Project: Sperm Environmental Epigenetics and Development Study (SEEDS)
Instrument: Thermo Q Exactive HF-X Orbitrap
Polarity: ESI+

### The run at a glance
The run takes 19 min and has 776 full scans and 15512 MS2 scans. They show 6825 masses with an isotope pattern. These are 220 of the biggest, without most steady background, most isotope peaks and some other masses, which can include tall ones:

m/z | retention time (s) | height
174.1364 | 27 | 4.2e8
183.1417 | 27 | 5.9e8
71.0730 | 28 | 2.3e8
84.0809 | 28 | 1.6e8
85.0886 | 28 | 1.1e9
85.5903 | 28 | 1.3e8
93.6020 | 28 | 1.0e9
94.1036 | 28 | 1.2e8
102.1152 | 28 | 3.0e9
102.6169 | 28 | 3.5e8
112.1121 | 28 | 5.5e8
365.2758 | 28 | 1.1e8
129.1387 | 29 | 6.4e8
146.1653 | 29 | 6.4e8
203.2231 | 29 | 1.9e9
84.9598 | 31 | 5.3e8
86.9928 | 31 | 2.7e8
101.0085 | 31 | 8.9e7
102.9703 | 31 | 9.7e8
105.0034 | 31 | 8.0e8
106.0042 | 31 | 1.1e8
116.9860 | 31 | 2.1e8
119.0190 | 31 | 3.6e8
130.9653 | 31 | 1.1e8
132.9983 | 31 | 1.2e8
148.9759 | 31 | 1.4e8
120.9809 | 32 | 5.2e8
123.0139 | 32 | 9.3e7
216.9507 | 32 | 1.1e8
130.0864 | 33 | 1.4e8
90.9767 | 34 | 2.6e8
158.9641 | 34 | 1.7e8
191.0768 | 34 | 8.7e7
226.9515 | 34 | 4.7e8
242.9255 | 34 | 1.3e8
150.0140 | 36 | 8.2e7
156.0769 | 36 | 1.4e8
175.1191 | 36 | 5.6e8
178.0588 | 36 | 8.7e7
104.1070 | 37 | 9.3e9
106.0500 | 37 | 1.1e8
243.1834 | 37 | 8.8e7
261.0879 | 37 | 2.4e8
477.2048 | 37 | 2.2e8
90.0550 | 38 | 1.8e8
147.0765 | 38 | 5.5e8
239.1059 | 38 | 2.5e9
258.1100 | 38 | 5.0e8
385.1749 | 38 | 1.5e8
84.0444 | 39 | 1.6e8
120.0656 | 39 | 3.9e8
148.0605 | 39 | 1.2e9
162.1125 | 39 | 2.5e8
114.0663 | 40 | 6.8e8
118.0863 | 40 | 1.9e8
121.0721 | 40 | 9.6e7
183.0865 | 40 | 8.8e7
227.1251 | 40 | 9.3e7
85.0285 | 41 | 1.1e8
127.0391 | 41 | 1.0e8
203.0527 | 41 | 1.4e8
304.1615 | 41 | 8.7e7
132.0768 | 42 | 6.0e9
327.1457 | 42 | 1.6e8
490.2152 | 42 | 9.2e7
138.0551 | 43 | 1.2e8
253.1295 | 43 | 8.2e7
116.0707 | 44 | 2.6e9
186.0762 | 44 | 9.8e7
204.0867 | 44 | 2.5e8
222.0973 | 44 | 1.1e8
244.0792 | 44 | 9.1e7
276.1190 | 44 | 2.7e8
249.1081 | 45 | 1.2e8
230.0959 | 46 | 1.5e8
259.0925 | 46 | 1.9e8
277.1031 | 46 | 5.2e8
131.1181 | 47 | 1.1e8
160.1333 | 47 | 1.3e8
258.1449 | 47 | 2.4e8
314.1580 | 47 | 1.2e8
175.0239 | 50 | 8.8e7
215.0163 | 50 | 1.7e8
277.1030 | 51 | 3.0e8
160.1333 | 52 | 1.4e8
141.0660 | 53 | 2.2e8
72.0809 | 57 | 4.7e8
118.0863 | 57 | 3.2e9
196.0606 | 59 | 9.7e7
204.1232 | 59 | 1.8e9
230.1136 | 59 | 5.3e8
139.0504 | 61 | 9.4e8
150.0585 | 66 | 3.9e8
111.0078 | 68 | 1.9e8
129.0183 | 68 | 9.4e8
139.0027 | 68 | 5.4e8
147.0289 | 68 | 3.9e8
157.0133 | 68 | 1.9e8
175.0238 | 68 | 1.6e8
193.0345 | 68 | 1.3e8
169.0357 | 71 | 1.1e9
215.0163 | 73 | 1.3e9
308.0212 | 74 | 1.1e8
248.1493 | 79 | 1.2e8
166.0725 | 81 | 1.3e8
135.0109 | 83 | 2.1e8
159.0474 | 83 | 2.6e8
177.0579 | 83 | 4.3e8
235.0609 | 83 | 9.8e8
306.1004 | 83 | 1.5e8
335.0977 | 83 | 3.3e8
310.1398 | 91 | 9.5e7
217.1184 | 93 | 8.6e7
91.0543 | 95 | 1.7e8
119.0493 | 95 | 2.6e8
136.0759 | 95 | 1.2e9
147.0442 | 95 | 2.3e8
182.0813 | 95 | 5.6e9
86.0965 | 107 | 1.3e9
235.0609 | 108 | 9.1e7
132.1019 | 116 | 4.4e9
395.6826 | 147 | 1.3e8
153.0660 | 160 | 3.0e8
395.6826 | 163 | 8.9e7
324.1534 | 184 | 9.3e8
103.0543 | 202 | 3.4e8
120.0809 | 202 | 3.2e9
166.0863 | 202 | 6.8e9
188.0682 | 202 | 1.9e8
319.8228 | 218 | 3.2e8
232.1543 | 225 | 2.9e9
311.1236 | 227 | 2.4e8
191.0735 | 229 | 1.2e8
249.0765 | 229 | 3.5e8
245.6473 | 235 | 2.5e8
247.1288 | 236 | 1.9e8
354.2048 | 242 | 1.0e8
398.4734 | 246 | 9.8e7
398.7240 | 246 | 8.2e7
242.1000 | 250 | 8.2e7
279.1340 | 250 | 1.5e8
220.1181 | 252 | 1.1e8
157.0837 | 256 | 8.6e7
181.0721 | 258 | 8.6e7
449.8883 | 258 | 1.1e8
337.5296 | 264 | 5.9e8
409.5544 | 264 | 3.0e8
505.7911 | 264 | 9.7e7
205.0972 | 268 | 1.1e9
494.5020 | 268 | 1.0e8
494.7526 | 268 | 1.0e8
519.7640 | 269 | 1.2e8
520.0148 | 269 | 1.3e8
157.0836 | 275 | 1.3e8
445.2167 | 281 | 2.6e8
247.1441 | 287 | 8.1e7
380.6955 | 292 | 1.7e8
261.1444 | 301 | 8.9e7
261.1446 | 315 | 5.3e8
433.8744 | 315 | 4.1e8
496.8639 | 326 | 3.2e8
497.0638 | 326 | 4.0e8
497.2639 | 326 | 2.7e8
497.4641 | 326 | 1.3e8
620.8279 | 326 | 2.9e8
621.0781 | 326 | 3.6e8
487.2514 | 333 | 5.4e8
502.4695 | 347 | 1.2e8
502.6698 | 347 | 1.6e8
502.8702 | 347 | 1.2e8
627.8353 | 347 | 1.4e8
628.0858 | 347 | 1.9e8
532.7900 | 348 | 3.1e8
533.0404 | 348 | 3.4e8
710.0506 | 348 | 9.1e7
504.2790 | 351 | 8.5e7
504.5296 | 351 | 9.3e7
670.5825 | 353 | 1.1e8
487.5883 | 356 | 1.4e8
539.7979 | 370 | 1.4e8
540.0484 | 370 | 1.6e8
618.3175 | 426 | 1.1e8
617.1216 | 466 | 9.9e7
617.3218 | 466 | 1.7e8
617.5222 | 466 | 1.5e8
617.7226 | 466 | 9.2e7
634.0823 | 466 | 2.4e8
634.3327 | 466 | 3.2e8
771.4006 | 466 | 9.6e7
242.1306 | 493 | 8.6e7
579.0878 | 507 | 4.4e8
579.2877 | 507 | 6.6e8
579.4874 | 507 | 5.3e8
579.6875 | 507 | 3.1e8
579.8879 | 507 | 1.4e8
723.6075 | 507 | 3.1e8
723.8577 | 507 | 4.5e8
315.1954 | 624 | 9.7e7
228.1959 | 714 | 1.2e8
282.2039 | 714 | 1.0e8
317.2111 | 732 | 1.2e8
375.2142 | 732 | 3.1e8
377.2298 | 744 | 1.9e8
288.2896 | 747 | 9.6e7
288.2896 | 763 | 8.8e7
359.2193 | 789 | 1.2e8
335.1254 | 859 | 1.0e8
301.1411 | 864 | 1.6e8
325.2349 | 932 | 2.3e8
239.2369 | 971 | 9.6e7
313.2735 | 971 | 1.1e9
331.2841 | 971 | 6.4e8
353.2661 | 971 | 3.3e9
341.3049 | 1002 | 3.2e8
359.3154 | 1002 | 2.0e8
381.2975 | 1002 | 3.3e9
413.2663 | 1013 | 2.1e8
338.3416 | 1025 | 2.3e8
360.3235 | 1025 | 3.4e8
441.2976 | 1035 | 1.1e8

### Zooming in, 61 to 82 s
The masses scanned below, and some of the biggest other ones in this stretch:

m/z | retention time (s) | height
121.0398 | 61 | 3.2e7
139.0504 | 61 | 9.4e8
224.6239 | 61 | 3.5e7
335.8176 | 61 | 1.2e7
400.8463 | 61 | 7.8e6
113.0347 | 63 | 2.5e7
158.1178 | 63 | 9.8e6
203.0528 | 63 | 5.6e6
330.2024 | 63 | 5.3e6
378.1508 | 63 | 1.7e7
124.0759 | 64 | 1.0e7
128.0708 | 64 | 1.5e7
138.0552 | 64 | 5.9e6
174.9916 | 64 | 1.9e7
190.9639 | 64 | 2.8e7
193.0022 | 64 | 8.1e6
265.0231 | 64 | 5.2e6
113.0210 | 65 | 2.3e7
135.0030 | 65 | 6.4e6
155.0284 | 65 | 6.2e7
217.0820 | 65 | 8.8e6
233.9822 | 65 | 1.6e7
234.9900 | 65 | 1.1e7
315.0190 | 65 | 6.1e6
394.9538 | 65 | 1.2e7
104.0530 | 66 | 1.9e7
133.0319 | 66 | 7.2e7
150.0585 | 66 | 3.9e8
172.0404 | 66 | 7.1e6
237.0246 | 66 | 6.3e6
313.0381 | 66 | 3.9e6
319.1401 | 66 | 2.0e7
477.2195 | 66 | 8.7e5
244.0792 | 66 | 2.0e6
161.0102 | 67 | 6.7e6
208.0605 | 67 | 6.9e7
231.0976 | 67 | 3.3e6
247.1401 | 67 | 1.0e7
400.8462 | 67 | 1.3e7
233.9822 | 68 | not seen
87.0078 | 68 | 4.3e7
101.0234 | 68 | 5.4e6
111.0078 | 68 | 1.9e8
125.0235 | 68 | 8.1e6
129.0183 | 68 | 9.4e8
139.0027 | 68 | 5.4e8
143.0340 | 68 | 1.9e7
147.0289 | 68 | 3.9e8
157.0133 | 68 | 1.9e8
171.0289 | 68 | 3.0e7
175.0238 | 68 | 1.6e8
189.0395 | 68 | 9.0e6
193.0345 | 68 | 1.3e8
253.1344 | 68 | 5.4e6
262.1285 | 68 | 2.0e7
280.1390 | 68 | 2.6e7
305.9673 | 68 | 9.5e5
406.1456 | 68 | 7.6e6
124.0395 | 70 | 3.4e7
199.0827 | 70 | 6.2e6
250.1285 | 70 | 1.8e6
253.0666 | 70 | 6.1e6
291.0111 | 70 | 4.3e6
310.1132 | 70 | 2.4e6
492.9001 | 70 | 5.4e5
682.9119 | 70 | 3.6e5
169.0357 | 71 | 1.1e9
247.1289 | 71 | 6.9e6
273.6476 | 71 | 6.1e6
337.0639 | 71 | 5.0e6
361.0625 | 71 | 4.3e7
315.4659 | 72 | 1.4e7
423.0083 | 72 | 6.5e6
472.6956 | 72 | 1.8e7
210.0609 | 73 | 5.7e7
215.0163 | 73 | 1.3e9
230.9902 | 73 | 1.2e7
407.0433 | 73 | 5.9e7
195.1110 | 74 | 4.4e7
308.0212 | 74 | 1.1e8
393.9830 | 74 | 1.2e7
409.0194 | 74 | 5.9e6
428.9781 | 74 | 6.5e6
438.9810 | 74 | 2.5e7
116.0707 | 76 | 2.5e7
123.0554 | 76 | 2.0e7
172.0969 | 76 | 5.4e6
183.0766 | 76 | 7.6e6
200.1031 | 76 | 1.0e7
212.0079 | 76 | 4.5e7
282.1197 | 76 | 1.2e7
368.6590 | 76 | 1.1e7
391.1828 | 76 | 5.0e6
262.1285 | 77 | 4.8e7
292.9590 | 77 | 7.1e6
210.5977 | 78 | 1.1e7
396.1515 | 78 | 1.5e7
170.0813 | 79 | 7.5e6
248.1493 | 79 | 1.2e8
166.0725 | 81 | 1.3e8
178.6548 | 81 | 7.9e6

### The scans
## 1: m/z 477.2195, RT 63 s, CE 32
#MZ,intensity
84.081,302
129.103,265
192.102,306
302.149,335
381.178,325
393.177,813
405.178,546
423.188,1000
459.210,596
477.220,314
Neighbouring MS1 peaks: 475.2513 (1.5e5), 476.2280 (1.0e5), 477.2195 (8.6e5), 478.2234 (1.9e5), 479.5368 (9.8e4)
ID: Mass differences fit H2O to 459.210, 3 H2O to 423.188. Fragments with one fitting formula: 129.103 C6H13N2O+, 84.081 C5H10N+. Possible markers: 84.081 (lysine or pipecolate immonium).

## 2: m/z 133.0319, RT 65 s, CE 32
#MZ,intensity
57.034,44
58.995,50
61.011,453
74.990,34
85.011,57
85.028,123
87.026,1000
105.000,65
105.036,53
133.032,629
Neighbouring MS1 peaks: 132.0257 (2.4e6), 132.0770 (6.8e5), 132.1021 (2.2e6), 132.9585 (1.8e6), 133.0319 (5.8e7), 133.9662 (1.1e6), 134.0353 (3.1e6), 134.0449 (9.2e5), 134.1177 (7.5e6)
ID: Composition C5H9O2S+; not identified further. Class: Lactones.
Annotated peaks:
133.032 = C5H9O2S+ (precursor)
105.036 = C4H9OS+ (loss of CO)
105.000 = C3H5O2S+ (loss of C2H4)
87.026 = C4H7S+ (loss of CH2O2)
85.028 = C4H5O2+ (loss of CH4S)
85.011 = C4H5S+ (loss of CH4O2)
61.011 = C2H5S+ (loss of C3H4O2)
58.995 = C2H3S+ (loss of C3H6O2)
57.034 = C3H5O+ (loss of C2H4OS)

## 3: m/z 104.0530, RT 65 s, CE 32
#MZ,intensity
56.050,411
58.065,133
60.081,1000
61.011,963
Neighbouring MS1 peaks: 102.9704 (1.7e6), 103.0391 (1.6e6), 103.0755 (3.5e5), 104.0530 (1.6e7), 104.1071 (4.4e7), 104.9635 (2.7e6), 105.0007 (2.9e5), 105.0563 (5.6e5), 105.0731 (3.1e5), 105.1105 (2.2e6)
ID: Composition C4H10NS+; not identified further. May be an in-source fragment.
Annotated peaks:
61.011 = C2H5S+ (loss of C2H5N)
60.081 = C3H10N+ (loss of CS)
58.065 = C3H8N+ (loss of CH2S)
56.050 = C3H6N+ (loss of CH4S)

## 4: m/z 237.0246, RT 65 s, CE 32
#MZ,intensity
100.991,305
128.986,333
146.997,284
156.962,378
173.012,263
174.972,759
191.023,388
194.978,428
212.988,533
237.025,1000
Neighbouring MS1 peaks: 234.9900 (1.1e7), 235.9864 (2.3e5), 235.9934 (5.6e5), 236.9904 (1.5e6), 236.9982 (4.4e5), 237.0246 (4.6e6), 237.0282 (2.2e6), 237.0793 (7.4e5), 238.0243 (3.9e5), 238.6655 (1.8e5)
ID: Mass differences fit C3H6 to 194.978. The spectrum may be mixed.

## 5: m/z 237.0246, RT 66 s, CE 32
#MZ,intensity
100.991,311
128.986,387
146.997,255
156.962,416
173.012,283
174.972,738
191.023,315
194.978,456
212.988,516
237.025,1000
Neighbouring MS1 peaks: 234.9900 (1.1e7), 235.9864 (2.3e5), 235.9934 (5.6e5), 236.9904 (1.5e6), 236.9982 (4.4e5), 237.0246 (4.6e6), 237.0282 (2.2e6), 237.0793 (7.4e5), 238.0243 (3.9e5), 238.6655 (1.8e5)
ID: Mass differences fit C3H6 to 194.978. The spectrum may be mixed.

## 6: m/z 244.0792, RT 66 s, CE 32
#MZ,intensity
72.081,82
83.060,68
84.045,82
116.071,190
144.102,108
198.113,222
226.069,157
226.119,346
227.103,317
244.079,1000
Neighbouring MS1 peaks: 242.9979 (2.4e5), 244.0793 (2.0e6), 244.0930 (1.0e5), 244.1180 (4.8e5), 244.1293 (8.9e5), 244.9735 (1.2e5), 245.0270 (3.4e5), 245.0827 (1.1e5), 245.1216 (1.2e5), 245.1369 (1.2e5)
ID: C8H15NNaO6+; most likely C8H15NO6 as [M+Na]+. No structure assigned.

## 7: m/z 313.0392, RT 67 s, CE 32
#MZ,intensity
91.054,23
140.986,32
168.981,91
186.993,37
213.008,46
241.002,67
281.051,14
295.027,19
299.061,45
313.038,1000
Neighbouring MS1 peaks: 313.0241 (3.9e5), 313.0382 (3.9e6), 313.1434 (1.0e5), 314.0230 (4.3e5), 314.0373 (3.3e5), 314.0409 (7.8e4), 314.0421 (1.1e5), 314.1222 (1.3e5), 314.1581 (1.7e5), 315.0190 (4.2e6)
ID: Fragments with one fitting formula: 91.054 C7H7+. Possible markers: 91.054 (benzyl or tropylium).

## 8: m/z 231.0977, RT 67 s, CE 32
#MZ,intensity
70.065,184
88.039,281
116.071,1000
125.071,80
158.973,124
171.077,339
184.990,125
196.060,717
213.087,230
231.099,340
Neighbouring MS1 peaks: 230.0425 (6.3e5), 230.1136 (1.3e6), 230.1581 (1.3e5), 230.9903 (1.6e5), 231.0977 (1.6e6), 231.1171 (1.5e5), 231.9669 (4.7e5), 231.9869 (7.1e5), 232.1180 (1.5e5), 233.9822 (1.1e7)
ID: Composition C9H15N2O5+; not identified further. Class: Carboxylic acids and derivatives.
Annotated peaks:
231.099 = C9H15N2O5+ (precursor)
213.087 = C9H13N2O4+ (loss of H2O)
196.060 = C9H10NO4+ (loss of H2O + NH3)
171.077 = C7H11N2O3+ (loss of C2H4O2)
125.071 = C6H9N2O+
116.071 = C5H10NO2+
88.039 = C3H6NO2+
70.065 = C4H8N+

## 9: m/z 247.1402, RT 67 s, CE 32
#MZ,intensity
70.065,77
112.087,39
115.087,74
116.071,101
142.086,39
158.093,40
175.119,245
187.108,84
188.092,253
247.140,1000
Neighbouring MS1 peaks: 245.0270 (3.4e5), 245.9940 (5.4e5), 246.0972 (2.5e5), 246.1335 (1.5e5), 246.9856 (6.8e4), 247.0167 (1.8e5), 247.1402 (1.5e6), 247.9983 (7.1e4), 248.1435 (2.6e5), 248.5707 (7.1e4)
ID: Level 3: related to the [M+H]+ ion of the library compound, CCC(=O)NC(CCCN=C(N)N)C(=O)O, with +O (+15.9949 Da). Ion C9H19N4O4+, neutral C9H18N4O4. Probably an extra oxygen (hydroxylated or oxidized form); the site is not known.
Annotated peaks:
247.140 = C9H19N4O4+ (precursor)
188.092 = C8H14NO4+ (loss of CH5N3)
187.108 = C8H15N2O3+ (loss of CH4N2O)
175.119 = C6H15N4O2+ (loss of C3H4O2)
158.093 = C6H12N3O2+ (loss of C3H7NO2)
142.086 = C7H12NO2+
116.071 = C5H10NO2+
115.087 = C5H11N2O+
112.087 = C5H10N3+
70.065 = C4H8N+

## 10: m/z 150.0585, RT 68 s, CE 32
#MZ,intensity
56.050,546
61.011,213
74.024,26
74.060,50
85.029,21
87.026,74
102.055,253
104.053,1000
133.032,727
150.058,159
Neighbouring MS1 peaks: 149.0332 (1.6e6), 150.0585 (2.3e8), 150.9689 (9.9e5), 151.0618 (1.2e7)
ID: Methionine, C5H11NO2S, [M+H]+, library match (level 2). SMILES CSCCC(N)C(=O)O. Compound class: Carboxylic acids and derivatives.
Annotated peaks:
150.058 = C5H12NO2S+ (precursor)
133.032 = C5H9O2S+ (loss of NH3)
104.053 = C4H10NS+ (loss of CH2O2)
102.055 = C4H8NO2+ (loss of CH4S)
87.026 = C4H7S+ (loss of CH5NO2)
85.029 = C4H5O2+
74.060 = C3H8NO+ (loss of C2H4OS)
74.024 = C2H4NO2+ (loss of C3H8S)
61.011 = C2H5S+ (loss of C3H7NO2)
56.050 = C3H6N+ (loss of C2H6O2S)

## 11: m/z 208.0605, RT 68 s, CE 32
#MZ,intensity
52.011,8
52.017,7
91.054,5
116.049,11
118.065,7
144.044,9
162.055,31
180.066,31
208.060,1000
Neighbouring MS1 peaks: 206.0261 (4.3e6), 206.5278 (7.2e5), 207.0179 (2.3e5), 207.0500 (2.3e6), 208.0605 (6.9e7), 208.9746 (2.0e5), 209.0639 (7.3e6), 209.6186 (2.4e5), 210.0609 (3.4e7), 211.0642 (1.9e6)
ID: C10H10NO4+; most likely C10H9NO4 as [M+H]+. No structure assigned.
Chance of each structure for C10H9NO4 [M+H]+:
5-(3-carboxyprop-1-enyl)pyridine-2-carboxylic acid, O=C(O)CC=Cc1ccc(C(=O)O)nc1 (0.34)
something else (0.66)
Annotated peaks:
208.060 = C10H10NO4+ (precursor)
180.066 = C9H10NO3+ (loss of CO)
162.055 = C9H8NO2+ (loss of CH2O2)
144.044 = C9H6NO+ (loss of CH2O2 + H2O)
118.065 = C8H8N+ (loss of C2H2O4)
116.049 = C8H6N+ (loss of C2H4O4)
91.054 = C7H7+
52.017 = C3H2N+

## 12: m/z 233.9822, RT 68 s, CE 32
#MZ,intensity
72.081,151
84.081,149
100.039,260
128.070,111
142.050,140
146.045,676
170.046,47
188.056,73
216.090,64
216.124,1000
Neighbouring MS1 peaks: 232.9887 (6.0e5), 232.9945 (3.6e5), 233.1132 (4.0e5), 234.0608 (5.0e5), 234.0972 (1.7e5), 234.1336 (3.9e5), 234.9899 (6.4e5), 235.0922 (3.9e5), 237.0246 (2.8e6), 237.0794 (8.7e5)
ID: Reads as inorganic or metal-containing ion. This scan alone may not settle the call.

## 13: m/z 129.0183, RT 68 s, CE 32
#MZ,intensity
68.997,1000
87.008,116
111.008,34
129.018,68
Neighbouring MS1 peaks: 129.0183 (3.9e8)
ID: Composition C5H5O4+; not identified further. May be an in-source fragment.
Annotated peaks:
129.018 = C5H5O4+ (precursor)
87.008 = C3H3O3+ (loss of C2H2O)
68.997 = C3HO2+ (loss of C2H4O2)

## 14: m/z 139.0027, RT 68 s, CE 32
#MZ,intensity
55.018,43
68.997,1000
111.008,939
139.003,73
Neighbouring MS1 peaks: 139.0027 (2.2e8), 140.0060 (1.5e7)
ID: Composition C6H3O4+; not identified further.
Chance of each structure for C6H4O5 [M+H-H2O]+:
2-hydroxy-6-oxopyran-4-carboxylic acid, O=C(O)c1cc(O)oc(=O)c1 (0.05)
4-hydroxy-6-oxopyran-3-carboxylic acid, O=C(O)c1coc(=O)cc1O (0.05)
4-hydroxy-6-oxopyran-2-carboxylic acid, O=C(O)c1cc(O)cc(=O)o1 (0.04)
something else (0.86)
Annotated peaks:
139.003 = C6H3O4+ (precursor)
111.008 = C5H3O3+ (loss of CO)
68.997 = C3HO2+ (loss of C3H2O2)
55.018 = C3H3O+ (loss of C3O3)

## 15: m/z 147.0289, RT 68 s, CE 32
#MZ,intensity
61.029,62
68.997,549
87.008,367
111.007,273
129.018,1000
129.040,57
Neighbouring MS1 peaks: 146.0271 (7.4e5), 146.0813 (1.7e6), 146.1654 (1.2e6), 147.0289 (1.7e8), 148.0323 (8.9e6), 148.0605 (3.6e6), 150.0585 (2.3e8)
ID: Composition C5H7O5+; not identified further. May be an in-source fragment.
Annotated peaks:
129.018 = C5H5O4+ (loss of H2O)
111.007 = C5H3O3+ (loss of 2 H2O)
87.008 = C3H3O3+ (loss of C2H4O2)
68.997 = C3HO2+ (loss of C2H6O3)
61.029 = C2H5O2+ (loss of C3H2O3)

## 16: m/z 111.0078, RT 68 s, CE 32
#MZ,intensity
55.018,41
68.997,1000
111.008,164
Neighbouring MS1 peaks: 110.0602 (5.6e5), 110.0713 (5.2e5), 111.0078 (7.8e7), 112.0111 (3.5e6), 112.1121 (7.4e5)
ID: Comes out with scan 14, which has this ion among its fragments, so it may be a piece broken off in the ion source. Without that clue: Composition C5H3O3+; not identified further.
Annotated peaks:
111.008 = C5H3O3+ (precursor)
68.997 = C3HO2+ (loss of C2H2O)
55.018 = C3H3O+ (loss of C2O2)

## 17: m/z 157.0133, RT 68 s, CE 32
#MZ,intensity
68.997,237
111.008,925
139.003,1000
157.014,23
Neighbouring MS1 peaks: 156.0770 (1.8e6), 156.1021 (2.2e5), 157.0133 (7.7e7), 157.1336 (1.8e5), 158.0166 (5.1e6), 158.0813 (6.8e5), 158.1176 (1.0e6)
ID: Composition C6H5O5+; not identified further. May be an in-source fragment.
Annotated peaks:
157.014 = C6H5O5+ (precursor)
111.008 = C5H3O3+ (loss of CH2O2)
68.997 = C3HO2+ (loss of C3H4O3)

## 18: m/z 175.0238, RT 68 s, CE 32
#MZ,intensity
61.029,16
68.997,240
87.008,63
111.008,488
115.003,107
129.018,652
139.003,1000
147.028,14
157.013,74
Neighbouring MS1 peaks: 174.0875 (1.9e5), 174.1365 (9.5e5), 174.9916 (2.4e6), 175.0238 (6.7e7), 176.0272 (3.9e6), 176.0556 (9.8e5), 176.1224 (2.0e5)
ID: Composition C6H7O6+; not identified further. May be an in-source fragment.
Annotated peaks:
157.013 = C6H5O5+ (loss of H2O)
129.018 = C5H5O4+ (loss of CH2O2)
115.003 = C4H3O4+ (loss of C2H4O2)
111.008 = C5H3O3+ (loss of CH2O2 + H2O)
87.008 = C3H3O3+ (loss of C3H4O3)
68.997 = C3HO2+

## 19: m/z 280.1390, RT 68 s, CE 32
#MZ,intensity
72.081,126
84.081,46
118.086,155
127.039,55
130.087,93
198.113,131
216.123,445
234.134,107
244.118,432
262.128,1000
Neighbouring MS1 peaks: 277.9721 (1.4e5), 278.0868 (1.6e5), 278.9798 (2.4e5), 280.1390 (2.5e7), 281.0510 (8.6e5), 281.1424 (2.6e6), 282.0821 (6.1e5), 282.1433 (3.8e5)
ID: Level 3: related to the [M+H]+ ion of a known compound, CC(C)CC(NC(C=O)C(O)C(O)C(O)CO)C(=O)O, with -CH2 (-14.0157 Da). Likely C11H21NO7, observed as [M+H]+. Most simply one CH2 fewer (demethylated form or lower homolog), position undetermined. The formula is firmer than the structure.
Annotated peaks:
262.128 = C11H20NO6+ (loss of H2O)
244.118 = C11H18NO5+ (loss of 2 H2O)
234.134 = C10H20NO5+ (loss of CH2O2)
216.123 = C10H18NO4+ (loss of CH2O2 + H2O)
198.113 = C10H16NO3+
127.039 = C6H7O3+
118.086 = C5H12NO2+
72.081 = C4H10N+

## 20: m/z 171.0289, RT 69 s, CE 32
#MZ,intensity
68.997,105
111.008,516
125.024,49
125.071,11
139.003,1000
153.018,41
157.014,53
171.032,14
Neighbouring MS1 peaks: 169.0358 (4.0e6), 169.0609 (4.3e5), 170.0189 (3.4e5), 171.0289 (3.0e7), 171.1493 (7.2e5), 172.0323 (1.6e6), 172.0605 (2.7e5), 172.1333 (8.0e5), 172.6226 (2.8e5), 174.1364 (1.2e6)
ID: Composition C7H7O5+; not identified further.
Annotated peaks:
157.014 = C6H5O5+ (loss of CH2)
153.018 = C7H5O4+ (loss of H2O)
125.024 = C6H5O3+ (loss of CH2O2)
111.008 = C5H3O3+ (loss of C2H4O2)
68.997 = C3HO2+

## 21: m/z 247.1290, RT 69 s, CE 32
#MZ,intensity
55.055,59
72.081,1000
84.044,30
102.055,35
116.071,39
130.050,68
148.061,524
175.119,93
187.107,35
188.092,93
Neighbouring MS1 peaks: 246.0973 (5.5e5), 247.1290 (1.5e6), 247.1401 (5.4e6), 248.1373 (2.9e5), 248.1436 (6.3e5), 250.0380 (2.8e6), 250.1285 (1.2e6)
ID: Val-Glu, C10H18N2O5, [M+H]+, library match (level 2). SMILES O=C(O)CCC(NC(=O)C(N)C(C)C)C(=O)O. Belongs to Carboxylic acids and derivatives.
Annotated peaks:
148.061 = C5H10NO4+ (*NC(CCC(=O)O)C(=O)O)
130.050 = C5H8NO3+
102.055 = C4H8NO2+
84.044 = C4H6NO+
72.081 = C4H10N+ valine immonium
55.055 = C4H7+

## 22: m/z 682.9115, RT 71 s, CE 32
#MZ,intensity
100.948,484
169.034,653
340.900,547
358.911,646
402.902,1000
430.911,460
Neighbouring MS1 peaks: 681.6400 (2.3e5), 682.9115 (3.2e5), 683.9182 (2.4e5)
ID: Reads as inorganic or metal-containing ion.

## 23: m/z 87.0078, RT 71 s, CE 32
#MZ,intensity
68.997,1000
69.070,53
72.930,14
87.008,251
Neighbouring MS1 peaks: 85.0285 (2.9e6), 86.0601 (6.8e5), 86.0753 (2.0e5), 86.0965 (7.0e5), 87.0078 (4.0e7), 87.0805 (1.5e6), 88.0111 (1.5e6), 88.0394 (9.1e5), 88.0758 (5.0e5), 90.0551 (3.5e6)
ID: Elutes with scan 13, whose fragments include this mass, so it may be a piece formed before the scan. From this scan alone: Composition C3H3O3+; not identified further.
Annotated peaks:
87.008 = C3H3O3+ (precursor)
68.997 = C3HO2+ (loss of H2O)

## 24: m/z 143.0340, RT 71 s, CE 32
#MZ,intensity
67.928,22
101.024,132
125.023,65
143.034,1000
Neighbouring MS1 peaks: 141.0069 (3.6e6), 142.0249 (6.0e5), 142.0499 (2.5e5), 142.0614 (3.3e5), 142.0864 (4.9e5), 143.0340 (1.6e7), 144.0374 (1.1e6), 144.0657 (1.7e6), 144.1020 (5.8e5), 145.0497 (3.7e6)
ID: Composition C6H7O4+; not identified further.
Chance of each structure for C6H6O4 [M+H]+:
4-acetyloxolane-2,3-dione, CC(=O)C1COC(=O)C1=O (0.06)
1,2-dioxin-4-yl acetate, CC(=O)OC1=COOC=C1 (0.04)
(4-hydroxyfuran-3-yl) acetate, CC(=O)Oc1cocc1O (0.03)
something else (0.87)
Annotated peaks:
143.034 = C6H7O4+ (precursor)
125.023 = C6H5O3+ (loss of H2O)
101.024 = C4H5O3+ (loss of C2H2O)

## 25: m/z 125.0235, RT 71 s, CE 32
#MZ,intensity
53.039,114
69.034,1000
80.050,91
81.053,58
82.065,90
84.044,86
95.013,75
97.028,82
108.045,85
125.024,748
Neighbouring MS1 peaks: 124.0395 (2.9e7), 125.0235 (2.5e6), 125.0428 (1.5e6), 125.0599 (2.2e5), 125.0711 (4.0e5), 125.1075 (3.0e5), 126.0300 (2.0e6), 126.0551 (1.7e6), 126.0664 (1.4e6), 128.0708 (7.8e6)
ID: Appears at about the same time as scan 24, which has this ion among its fragments, so it may be a piece broken off in the ion source. Going by this scan only: Tentative composition C6H5O3+. Another ion of the same compound would help confirm this. The spectrum may be mixed.
Annotated peaks:
125.024 = C6H5O3+ (precursor)
97.028 = C5H5O2+ (loss of CO)
95.013 = C5H3O2+ (loss of CH2O)
69.034 = C4H5O+ (loss of C2O2)
53.039 = C4H5+ (loss of C2O3)

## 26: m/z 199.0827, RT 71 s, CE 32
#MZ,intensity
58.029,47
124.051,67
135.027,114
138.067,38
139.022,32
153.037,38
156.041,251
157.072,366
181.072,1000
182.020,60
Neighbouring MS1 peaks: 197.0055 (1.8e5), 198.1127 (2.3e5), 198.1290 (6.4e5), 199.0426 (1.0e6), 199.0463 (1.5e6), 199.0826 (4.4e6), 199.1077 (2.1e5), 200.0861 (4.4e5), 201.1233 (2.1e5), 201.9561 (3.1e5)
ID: C7H11N4O3+; most likely C7H10N4O3 as [M+H]+. No structure assigned. Class: Organonitrogen compounds.
Annotated peaks:
181.072 = C7H9N4O2+ (loss of H2O)
157.072 = C5H9N4O2+ (loss of C2H2O)
156.041 = C5H6N3O3+ (loss of C2H5N)
124.051 = C5H6N3O+ (loss of C2H5NO2)
58.029 = C2H4NO+

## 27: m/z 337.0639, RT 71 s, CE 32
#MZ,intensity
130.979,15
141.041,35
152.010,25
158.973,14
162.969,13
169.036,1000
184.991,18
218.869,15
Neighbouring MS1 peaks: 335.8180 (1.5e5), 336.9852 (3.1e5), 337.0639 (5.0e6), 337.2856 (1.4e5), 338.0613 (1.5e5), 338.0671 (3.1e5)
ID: Composition C10H9N8O6+; not identified further.
Annotated peaks:
169.036 = C5H5N4O3+

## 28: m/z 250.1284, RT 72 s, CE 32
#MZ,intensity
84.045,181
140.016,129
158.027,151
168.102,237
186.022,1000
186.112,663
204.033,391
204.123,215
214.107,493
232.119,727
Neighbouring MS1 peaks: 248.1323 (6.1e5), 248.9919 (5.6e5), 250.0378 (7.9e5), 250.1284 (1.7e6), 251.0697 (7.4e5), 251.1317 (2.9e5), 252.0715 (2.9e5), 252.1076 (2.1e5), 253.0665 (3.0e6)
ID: Composition C10H20NO6+; not identified further. Another ion of the same compound would help confirm this.
Annotated peaks:
232.119 = C10H18NO5+ (loss of H2O)
214.107 = C10H16NO4+ (loss of 2 H2O)
204.123 = C9H18NO4+ (loss of CH2O2)
186.112 = C9H16NO3+ (loss of CH2O2 + H2O)
168.102 = C9H14NO2+
84.045 = C4H6NO+

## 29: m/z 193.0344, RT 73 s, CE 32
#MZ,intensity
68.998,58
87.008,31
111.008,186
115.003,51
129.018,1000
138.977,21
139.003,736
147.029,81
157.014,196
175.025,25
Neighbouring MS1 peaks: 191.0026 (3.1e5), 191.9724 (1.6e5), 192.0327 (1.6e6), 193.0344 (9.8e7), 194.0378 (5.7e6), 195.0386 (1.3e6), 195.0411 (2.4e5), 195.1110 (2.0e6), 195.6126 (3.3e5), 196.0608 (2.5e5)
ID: [M+H]+ of Citric acid (C6H8O7); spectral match. O=C(O)CC(O)(CC(=O)O)C(=O)O. Belongs to Organic acids and derivatives > Carboxylic acids and derivatives.
Annotated peaks:
157.014 = C6H5O5+ (loss of 2 H2O)
147.029 = C5H7O5+ (loss of CH2O2)
129.018 = C5H5O4+ (loss of CH2O2 + H2O)
115.003 = C4H3O4+ (loss of C2H6O3)
111.008 = C5H3O3+
87.008 = C3H3O3+
68.998 = C3HO2+

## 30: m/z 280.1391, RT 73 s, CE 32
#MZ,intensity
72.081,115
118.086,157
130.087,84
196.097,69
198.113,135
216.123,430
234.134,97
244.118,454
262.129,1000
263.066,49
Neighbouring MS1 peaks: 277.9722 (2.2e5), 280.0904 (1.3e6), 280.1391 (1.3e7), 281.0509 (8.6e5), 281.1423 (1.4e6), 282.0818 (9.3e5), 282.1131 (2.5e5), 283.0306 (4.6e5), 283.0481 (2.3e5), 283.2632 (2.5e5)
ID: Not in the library, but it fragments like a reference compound (CC(C)CC(NC(C=O)C(O)C(O)C(O)CO)C(=O)O) offset by -14.0157 = -CH2. That gives C11H21NO7 ([M+H]+). Probably one CH2 fewer (demethylated form or lower homolog); the site is not known. The scaffold is a hypothesis.
Annotated peaks:
262.129 = C11H20NO6+ (loss of H2O)
244.118 = C11H18NO5+ (loss of 2 H2O)
234.134 = C10H20NO5+ (loss of CH2O2)
216.123 = C10H18NO4+ (loss of CH2O2 + H2O)
198.113 = C10H16NO3+
196.097 = C10H14NO3+
118.086 = C5H12NO2+
72.081 = C4H10N+

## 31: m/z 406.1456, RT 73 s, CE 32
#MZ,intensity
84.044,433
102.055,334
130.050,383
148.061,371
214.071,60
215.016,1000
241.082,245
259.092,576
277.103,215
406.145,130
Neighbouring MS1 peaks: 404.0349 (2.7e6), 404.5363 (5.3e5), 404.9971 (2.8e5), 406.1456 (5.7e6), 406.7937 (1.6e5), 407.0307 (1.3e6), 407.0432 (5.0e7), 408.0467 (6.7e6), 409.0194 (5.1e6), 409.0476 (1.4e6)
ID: Composition C15H24N3O10+; not identified further. Class: Carboxylic acids and derivatives.
Annotated peaks:
406.145 = C15H24N3O10+ (precursor)
277.103 = C10H17N2O7+
259.092 = C10H15N2O6+
241.082 = C10H13N2O5+
214.071 = C9H12NO5+
148.061 = C5H10NO4+
130.050 = C5H8NO3+
102.055 = C4H8NO2+
84.044 = C4H6NO+

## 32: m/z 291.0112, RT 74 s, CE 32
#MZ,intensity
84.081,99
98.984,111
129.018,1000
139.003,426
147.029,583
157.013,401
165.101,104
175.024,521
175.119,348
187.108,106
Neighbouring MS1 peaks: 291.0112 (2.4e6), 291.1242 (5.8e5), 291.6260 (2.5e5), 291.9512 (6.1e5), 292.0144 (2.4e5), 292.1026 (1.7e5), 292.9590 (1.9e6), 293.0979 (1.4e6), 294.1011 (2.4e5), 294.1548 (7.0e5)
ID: C6H12O11P+; most likely C6H11O11P as [M+H]+. No structure assigned.
Annotated peaks:
157.013 = C6H5O5+
147.029 = C5H7O5+
129.018 = C5H5O4+
98.984 = H4O4P+

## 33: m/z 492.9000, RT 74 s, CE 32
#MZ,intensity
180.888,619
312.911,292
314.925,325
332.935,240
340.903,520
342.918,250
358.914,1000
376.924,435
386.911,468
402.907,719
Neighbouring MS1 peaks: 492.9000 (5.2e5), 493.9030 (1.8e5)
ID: Reads as inorganic or metal-containing ion.

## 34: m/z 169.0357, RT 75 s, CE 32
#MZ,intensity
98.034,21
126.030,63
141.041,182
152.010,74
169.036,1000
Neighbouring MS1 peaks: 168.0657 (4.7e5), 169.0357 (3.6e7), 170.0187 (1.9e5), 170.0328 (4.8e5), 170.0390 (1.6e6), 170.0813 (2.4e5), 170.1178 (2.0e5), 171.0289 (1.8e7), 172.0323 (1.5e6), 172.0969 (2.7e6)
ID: [M+H]+ of C5H4N4O3, probably Uric acid, O=c1[nH]c(=O)c2[nH]c(O)nc2[nH]1. Class: Imidazopyrimidines.
Chance of each structure for C5H4N4O3 [M+H]+:
Uric acid, O=c1[nH]c(=O)c2[nH]c(O)nc2[nH]1 (0.89)
2,4-dihydro-1H-pyrazolo[4,3-d]pyrimidine-3,5,7-trione, O=c1[nH]c(=O)c2[nH][nH]c(=O)c2[nH]1 (0.04)
something else (0.07)
Annotated peaks:
169.036 = C5H5N4O3+ (precursor)
141.041 = C4H5N4O2+ (loss of CO)
126.030 = C4H4N3O2+ (loss of HNCO)

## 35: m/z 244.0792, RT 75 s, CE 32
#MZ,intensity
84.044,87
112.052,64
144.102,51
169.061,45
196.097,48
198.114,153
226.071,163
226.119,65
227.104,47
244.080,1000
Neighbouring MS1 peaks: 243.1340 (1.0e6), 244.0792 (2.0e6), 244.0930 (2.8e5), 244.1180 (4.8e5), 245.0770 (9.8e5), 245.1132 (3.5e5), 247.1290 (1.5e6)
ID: C8H15NNaO6+; most likely C8H15NO6 as [M+Na]+. No structure assigned.

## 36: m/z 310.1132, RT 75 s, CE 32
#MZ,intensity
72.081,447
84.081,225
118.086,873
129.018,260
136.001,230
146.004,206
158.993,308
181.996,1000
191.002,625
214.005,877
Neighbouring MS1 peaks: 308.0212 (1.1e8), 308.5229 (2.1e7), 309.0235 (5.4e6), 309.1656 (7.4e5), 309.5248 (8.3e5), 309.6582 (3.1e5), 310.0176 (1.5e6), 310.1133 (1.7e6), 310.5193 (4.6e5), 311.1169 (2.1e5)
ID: C11H20NO9+; most likely C11H19NO9 as [M+H]+. No structure assigned. Some main peaks are unassigned, so the spectrum may be mixed. The spectrum may be mixed.

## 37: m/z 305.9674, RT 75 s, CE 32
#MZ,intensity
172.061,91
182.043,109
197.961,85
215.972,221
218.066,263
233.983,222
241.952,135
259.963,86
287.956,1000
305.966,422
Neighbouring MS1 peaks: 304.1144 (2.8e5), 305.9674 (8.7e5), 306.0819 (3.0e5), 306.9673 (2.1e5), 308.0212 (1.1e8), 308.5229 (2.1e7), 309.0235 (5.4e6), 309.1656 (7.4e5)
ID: Reads as inorganic or metal-containing ion.

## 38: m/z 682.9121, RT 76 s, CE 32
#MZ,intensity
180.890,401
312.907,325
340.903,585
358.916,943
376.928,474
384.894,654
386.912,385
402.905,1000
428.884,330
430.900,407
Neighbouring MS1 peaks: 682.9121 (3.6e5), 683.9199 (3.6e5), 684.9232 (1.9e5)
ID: Reads as inorganic or metal-containing ion.

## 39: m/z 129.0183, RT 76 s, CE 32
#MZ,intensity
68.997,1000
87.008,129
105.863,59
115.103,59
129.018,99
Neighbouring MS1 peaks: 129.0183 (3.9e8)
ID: Elutes with scan 15, and the two masses fit one molecule, C5H6O5, as [M+H]+ there and [M+H-H2O]+ here. That would make the ion C5H5O4+.
Annotated peaks:
129.018 = C5H5O4+ (precursor)
87.008 = C3H3O3+ (loss of C2H2O)
68.997 = C3HO2+ (loss of C2H4O2)

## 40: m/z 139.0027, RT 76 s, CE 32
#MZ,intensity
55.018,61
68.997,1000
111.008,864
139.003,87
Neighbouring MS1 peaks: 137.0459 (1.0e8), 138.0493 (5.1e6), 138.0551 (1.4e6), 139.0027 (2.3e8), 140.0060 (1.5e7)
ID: Appears at about the same time as scan 18, and the two masses fit one molecule, C6H6O6, as [M+H]+ there and [M+H-2H2O]+ here. The ion is then C6H3O4+.
Chance of each structure for C6H4O5 [M+H-H2O]+:
2-hydroxy-6-oxopyran-4-carboxylic acid, O=C(O)c1cc(O)oc(=O)c1 (0.05)
4-hydroxy-6-oxopyran-3-carboxylic acid, O=C(O)c1coc(=O)cc1O (0.05)
4-hydroxy-6-oxopyran-2-carboxylic acid, O=C(O)c1cc(O)cc(=O)o1 (0.04)
something else (0.86)
Annotated peaks:
139.003 = C6H3O4+ (precursor)
111.008 = C5H3O3+ (loss of CO)
68.997 = C3HO2+ (loss of C3H2O2)
55.018 = C3H3O+ (loss of C3O3)

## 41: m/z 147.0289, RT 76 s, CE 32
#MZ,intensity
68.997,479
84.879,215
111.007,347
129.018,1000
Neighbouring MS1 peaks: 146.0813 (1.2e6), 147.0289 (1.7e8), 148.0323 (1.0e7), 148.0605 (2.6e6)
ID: Composition C5H7O5+; not identified further. May be an in-source fragment.
Annotated peaks:
129.018 = C5H5O4+ (loss of H2O)
111.007 = C5H3O3+ (loss of 2 H2O)
68.997 = C3HO2+ (loss of C2H6O3)

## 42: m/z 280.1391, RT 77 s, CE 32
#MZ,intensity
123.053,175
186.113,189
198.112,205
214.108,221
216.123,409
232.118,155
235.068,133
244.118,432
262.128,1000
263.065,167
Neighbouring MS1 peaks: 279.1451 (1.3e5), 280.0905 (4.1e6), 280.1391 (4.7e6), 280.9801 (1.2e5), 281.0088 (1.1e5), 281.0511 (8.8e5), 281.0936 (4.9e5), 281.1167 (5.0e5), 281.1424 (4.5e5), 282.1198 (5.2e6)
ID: Tentatively CC(C)C(NC(C=O)C(O)C(O)C(O)CO)C(=O)O or a related isomer (C11H21NO7, [M+H]+). Class: Carboxylic acids and derivatives.
Chance of each structure for C11H21NO7 [M+H]+:
CC(C)C(NC(C=O)C(O)C(O)C(O)CO)C(=O)O (0.20)
CC(C)C(NCC(=O)C(O)C(O)C(O)CO)C(=O)O (0.05)
N-(1-Deoxy-1-fructosyl)valine, CC(C)C(NCC1(O)OC(CO)C(O)C1O)C(=O)O (0.03)
something else (0.72)
Annotated peaks:
262.128 = C11H20NO6+ (loss of H2O)
244.118 = C11H18NO5+ (loss of 2 H2O)
232.118 = C10H18NO5+ (loss of CH4O2)
216.123 = C10H18NO4+ (loss of CH2O2 + H2O)
214.108 = C10H16NO4+
198.112 = C10H16NO3+
186.113 = C9H16NO3+ (loss of C2H6O4)

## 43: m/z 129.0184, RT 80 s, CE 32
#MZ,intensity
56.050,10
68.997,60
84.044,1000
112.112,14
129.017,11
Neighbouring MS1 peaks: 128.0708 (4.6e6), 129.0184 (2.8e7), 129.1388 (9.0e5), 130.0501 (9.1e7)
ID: Appears at about the same time as scan 15, and together they fit one molecule, C5H6O5, as [M+H]+ there and [M+H-H2O]+ here. That would make the ion C5H5O4+.

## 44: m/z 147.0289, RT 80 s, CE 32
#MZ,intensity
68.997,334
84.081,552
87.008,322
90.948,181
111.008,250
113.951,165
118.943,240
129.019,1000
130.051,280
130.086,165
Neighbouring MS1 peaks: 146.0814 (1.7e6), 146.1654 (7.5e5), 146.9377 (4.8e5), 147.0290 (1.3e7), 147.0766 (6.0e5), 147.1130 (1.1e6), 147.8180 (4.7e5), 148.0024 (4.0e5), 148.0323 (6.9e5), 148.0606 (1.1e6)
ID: Mass differences fit H2O to 129.019, 2 H2O to 111.008, C2H4O2 to 87.008.

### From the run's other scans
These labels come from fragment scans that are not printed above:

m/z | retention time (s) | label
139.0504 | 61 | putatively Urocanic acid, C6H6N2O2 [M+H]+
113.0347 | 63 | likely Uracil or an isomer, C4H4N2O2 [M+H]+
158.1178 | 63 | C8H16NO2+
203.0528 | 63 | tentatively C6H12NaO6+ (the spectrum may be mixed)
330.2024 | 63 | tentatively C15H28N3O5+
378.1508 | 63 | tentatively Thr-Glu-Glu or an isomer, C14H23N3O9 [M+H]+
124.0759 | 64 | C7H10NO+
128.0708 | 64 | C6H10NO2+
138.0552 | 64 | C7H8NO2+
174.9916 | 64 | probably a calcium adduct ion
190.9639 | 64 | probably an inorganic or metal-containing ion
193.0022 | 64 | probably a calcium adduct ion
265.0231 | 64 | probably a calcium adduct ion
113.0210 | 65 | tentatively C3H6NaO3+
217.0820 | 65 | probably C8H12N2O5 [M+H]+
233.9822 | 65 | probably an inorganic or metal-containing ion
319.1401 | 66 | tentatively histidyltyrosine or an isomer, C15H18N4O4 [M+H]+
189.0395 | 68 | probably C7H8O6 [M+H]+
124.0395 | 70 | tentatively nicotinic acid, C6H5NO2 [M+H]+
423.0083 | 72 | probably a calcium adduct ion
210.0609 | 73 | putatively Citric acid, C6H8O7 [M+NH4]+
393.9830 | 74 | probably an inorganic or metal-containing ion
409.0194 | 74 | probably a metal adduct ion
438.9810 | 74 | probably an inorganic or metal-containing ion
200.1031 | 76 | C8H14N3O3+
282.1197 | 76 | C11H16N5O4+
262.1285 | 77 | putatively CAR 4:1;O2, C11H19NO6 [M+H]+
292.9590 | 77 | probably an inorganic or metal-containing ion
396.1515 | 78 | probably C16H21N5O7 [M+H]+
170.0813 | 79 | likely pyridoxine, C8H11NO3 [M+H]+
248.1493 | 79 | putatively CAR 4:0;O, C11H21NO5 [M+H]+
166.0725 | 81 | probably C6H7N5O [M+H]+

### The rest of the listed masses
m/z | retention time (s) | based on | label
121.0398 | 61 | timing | probably [M+H-H2O]+ of the molecule that gives 139.0504 (putatively Urocanic acid)
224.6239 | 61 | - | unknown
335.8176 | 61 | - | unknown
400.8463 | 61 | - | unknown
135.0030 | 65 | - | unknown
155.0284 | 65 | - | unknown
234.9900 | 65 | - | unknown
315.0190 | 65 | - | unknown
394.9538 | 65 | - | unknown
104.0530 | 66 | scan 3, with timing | C4H10NS+, probably an in-source fragment of the molecule that gives 150.0585 (putatively Methionine)
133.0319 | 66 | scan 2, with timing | probably [M+H-NH3]+ of the molecule that gives 150.0585 (putatively Methionine)
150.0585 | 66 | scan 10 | putatively Methionine, C5H11NO2S [M+H]+
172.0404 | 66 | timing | probably [M+Na]+ of the molecule that gives 150.0585 (putatively Methionine)
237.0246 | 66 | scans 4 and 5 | unknown
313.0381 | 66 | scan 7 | unknown
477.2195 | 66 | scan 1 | unknown
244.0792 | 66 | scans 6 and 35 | probably C8H15NO6 [M+Na]+
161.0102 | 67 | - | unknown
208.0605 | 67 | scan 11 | probably C10H9NO4 [M+H]+
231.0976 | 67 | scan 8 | C9H15N2O5+
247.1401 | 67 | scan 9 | probably C9H18N4O4 [M+H]+
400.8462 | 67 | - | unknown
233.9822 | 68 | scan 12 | probably an inorganic or metal-containing ion (not in the survey scan, so doubtful)
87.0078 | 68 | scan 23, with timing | C3H3O3+, probably an in-source fragment of the molecule that gives 147.0289 (C5H6O5)
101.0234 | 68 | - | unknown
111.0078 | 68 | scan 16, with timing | C5H3O3+, probably an in-source fragment of the molecule that gives 193.0345 (putatively Citric acid)
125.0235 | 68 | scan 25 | tentatively C6H5O3+ (the spectrum may be mixed)
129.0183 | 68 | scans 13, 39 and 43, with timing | probably [M+H-H2O]+ of the molecule that gives 147.0289 (C5H6O5)
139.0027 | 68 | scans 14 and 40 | C6H3O4+
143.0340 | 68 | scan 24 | C6H7O4+
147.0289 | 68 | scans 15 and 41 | C5H7O5+, which with 129.0183 and 87.0078 fits [M+H]+ of C5H6O5
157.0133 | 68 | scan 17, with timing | probably [M+H-2H2O]+ of the molecule that gives 193.0345 (putatively Citric acid)
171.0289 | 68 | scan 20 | C7H7O5+
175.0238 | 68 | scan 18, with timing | probably [M+H-H2O]+ of the molecule that gives 193.0345 (putatively Citric acid)
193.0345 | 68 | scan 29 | putatively Citric acid, C6H8O7 [M+H]+
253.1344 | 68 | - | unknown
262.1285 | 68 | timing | probably [M+H-H2O]+ of the molecule that gives 280.1390 (tentatively CC(C)C(NC(C=O)C(O)C(O)C(O)CO)C(=O)O or an isomer)
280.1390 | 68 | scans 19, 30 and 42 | tentatively CC(C)C(NC(C=O)C(O)C(O)C(O)CO)C(=O)O or an isomer, C11H21NO7 [M+H]+
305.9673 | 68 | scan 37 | probably an inorganic or metal-containing ion
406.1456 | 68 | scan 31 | C15H24N3O10+
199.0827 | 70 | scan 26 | probably C7H10N4O3 [M+H]+
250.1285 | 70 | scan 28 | probably C10H20NO6+
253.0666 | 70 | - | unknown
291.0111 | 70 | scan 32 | probably C6H11O11P [M+H]+
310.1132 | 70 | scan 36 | probably C11H19NO9 [M+H]+ (the spectrum may be mixed)
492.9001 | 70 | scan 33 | probably an inorganic or metal-containing ion
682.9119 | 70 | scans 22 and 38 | probably an inorganic or metal-containing ion
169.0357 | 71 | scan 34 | likely Uric acid, C5H4N4O3 [M+H]+
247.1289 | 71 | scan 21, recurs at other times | putatively Val-Glu, C10H18N2O5 [M+H]+ (perhaps background, or a peak's tail)
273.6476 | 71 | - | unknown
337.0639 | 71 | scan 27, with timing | probably [2M+H]+ of the molecule that gives 169.0357 (likely Uric acid)
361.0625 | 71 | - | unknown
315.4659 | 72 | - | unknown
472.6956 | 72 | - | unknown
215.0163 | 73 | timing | probably [M+Na]+ of the molecule that gives 210.0609 (putatively Citric acid)
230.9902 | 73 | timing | probably [M+K]+ of the molecule that gives 210.0609 (putatively Citric acid)
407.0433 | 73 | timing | probably [2M+Na]+ of the molecule that gives 210.0609 (putatively Citric acid)
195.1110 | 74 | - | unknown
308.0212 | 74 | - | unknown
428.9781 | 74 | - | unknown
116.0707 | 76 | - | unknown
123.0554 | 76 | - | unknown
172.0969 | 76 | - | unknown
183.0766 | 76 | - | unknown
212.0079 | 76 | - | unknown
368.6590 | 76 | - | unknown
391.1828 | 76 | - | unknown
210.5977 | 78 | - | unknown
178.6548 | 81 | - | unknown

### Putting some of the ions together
- At 61 s, 2 masses probably come from one molecule, putatively Urocanic acid (C6H6N2O2): 139.0504 [M+H]+ and 121.0398 [M+H-H2O]+.
- At 66 s, 4 masses probably come from one molecule, putatively Methionine (C5H11NO2S): 150.0585 [M+H]+, 172.0404 [M+Na]+, 133.0319 [M+H-NH3]+ and 104.0530 fragment.
- At 68 s, 4 masses probably come from one molecule, putatively Citric acid (C6H8O7): 193.0345 [M+H]+, 175.0238 [M+H-H2O]+, 157.0133 [M+H-2H2O]+ and 111.0078 fragment.
- At 68 s, 2 masses probably come from one molecule, tentatively CC(C)C(NC(C=O)C(O)C(O)C(O)CO)C(=O)O or an isomer (C11H21NO7): 280.1390 [M+H]+ and 262.1285 [M+H-H2O]+.
- At 68 s, 3 masses probably come from one molecule, C5H6O5: 147.0289 [M+H]+, 129.0183 [M+H-H2O]+ and 87.0078 fragment.
- At 71 s, 2 masses probably come from one molecule, likely Uric acid (C5H4N4O3): 169.0357 [M+H]+ and 337.0639 [2M+H]+.
- At 73 s, 4 masses probably come from one molecule, putatively Citric acid (C6H8O7): 210.0609 [M+NH4]+, 215.0163 [M+Na]+, 230.9902 [M+K]+ and 407.0433 [2M+Na]+.